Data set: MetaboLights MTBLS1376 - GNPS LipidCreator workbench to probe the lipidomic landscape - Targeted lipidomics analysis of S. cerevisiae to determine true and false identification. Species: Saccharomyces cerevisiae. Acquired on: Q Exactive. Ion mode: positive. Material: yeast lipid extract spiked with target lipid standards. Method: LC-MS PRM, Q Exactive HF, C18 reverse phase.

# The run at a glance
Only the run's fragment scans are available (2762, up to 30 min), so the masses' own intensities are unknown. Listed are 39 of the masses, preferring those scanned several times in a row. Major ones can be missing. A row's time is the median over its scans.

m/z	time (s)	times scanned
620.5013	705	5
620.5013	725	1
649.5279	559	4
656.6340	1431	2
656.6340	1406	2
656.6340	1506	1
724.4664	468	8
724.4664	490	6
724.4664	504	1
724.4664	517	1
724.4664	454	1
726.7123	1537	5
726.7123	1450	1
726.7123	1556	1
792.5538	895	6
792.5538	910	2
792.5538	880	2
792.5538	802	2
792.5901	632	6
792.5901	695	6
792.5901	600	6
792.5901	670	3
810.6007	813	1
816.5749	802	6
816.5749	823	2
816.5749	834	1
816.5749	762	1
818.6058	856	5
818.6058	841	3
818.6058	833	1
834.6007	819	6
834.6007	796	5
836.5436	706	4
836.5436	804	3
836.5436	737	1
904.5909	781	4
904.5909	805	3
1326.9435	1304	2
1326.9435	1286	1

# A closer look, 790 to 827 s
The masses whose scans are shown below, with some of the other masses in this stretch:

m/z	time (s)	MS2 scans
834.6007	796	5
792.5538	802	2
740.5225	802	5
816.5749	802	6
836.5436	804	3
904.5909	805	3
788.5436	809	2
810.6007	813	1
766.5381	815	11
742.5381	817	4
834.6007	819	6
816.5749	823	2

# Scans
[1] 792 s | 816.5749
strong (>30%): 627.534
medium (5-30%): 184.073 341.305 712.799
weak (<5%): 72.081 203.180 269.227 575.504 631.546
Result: Fragments are those of a phosphatidylglycerol (or its isomer BMP). Mass fits PG 38:4, C44H79O10P, as [M+NH4]+.
Peak formulas, by exact mass:
  341.305 C21H41O3+
  627.534 C41H71O4+

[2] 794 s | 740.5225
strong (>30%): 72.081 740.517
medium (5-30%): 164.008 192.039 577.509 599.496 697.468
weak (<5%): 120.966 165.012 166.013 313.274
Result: Tentatively the lipid PE 34:1 (C39H76NO8P, [M+Na]+).
Peak formulas, by exact mass:
  72.081 C4H10N+
  164.008 C2H8NNaO4P+
  192.039 C4H12NNaO4P+
  740.517 precursor

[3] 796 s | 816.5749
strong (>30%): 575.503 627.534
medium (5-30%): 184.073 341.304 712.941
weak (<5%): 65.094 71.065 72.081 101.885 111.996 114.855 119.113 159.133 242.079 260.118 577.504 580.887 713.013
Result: Fragments are those of a phosphatidylglycerol (or its isomer BMP). Mass fits PG 38:4, C44H79O10P, as [M+NH4]+.
Peak formulas, by exact mass:
  341.304 C21H41O3+
  575.503 C37H67O4+
  627.534 C41H71O4+

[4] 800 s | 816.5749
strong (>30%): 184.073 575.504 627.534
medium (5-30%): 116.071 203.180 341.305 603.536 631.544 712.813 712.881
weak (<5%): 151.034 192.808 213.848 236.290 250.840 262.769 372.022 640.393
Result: Ion formula C44H83NO10P+; adduct and structure open.
Peak formulas, by exact mass:
  116.071 C5H10NO2+
  184.073 C5H15NO4P+
  203.180 C15H23+
  341.305 C21H41O3+
  575.504 C37H67O4+
  603.536 C39H71O4+
  627.534 C41H71O4+
  631.544 C37H76O5P+

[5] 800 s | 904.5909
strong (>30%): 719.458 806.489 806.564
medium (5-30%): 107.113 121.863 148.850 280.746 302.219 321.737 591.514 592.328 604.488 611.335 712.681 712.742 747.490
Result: Tentative composition C47H87NO13P+.

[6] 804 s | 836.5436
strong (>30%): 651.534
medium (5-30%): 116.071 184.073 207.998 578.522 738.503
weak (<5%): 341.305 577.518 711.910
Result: Lipid: PS 40:6 (C46H78NO10P, [M+H]+).
Peak formulas, by exact mass:
  116.071 C5H10NO2+

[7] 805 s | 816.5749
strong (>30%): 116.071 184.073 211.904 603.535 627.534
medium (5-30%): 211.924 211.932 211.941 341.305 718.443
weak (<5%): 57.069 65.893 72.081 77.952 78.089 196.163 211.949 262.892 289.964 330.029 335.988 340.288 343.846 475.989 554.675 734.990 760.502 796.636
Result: Ion formula C44H83NO10P+; adduct and structure open.
Peak formulas, by exact mass:
  116.071 C5H10NO2+
  184.073 C5H15NO4P+
  341.305 C21H41O3+
  603.535 C39H71O4+
  627.534 C41H71O4+

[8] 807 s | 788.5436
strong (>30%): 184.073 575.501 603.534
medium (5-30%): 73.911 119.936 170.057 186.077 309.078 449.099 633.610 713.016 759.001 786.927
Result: Level 3: PS 36:2 | C42H78NO10P | [M+H]+.
Peak formulas, by exact mass:
  170.057 C4H13NO4P+
  603.534 C39H71O4+

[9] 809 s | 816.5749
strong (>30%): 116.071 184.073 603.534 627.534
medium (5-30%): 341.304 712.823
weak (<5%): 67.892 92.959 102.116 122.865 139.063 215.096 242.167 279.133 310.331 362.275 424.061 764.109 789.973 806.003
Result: Ion formula C44H83NO10P+; adduct and structure open. Class: Glycerophospholipids.
Peak formulas, by exact mass:
  116.071 C5H10NO2+
  184.073 C5H15NO4P+
  341.304 C21H41O3+
  603.534 C39H71O4+
  627.534 C41H71O4+

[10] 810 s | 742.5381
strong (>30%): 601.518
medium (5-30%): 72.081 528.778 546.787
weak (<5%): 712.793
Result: Fragments are those of a phosphatidylethanolamine. Mass fits PE 36:3, C41H76NO8P, as [M+H]+.
Peak formulas, by exact mass:
  72.081 C4H10N+
  601.518 C39H69O4+

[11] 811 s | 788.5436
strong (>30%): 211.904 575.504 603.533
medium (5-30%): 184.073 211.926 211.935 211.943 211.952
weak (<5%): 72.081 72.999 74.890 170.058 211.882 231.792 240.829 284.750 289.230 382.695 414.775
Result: [M+H]+ of PS 36:2, C42H78NO10P (rule-based lipid annotation).
Peak formulas, by exact mass:
  575.504 C37H67O4+

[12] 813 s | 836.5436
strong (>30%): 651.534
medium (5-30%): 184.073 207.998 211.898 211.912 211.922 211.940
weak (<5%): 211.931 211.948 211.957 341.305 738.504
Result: PS 40:6, C46H78NO10P, [M+H]+; phosphatidylserine by its class-specific fragments.

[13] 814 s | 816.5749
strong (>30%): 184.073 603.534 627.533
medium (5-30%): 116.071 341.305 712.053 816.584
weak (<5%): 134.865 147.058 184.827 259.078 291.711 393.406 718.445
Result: Ion formula C44H83NO10P+; adduct and structure open. Class: Glycerophospholipids.
Peak formulas, by exact mass:
  116.071 C5H10NO2+
  184.073 C5H15NO4P+
  341.305 C21H41O3+
  603.534 C39H71O4+
  627.533 C41H71O4+
  816.584 precursor

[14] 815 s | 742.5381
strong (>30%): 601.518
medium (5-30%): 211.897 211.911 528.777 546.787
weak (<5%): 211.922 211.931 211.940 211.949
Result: PE 36:3, C41H76NO8P, [M+H]+; phosphatidylethanolamine by its class-specific fragments.
Peak formulas, by exact mass:
  601.518 C39H69O4+

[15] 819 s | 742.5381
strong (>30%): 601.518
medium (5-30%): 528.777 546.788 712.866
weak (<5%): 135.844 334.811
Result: Lipid: PE 36:3 (C41H76NO8P, [M+H]+).
Peak formulas, by exact mass:
  601.518 C39H69O4+

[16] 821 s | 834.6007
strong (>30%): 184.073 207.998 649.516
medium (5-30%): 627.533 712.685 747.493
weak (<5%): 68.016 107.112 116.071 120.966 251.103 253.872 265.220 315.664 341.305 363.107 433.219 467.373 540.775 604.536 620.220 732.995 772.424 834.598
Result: Fragments are those of a phosphatidylcholine. Mass fits PC 40:6, C48H84NO8P, as [M+H]+.
Peak formulas, by exact mass:
  184.073 C5H15NO4P+
  627.533 C41H71O4+
  649.516 C36H74O7P+
  834.598 precursor

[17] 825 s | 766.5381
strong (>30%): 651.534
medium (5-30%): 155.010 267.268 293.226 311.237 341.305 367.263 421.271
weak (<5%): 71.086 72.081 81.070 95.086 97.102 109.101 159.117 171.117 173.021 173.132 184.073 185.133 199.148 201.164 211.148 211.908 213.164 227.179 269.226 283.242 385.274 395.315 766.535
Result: Tentative composition C43H77NO8P+. Class: Glycerophospholipids.
Peak formulas, by exact mass:
  155.010 C3H8O5P+
  267.268 C18H35O+
  269.226 C20H29+
  293.226 C22H29+
  311.237 C22H31O+
  341.305 C21H41O3+
  367.263 C25H35O2+
  421.271 C21H42O6P+
  651.534 C39H74NO4P+•
  766.535 precursor

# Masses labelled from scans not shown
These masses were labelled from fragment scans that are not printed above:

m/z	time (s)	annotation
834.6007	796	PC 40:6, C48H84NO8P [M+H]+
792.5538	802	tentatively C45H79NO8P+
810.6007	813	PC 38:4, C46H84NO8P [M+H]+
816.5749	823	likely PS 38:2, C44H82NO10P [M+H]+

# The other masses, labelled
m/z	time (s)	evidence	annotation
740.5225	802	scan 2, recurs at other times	tentatively PE 34:1, C39H76NO8P [M+Na]+ (perhaps background, or a peak's tail)
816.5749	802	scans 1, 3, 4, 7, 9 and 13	PG 38:4 or its isomer BMP, C44H79O10P [M+NH4]+
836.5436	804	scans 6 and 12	PS 40:6, C46H78NO10P [M+H]+
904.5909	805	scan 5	tentatively C47H87NO13P+
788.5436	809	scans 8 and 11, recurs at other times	PS 36:2, C42H78NO10P [M+H]+ (perhaps background, or a peak's tail)
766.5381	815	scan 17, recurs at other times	tentatively C43H77NO8P+ (perhaps background, or a peak's tail)
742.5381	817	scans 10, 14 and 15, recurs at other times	PE 36:3, C41H76NO8P [M+H]+ (perhaps background, or a peak's tail)
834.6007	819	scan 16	PC 40:6, C48H84NO8P [M+H]+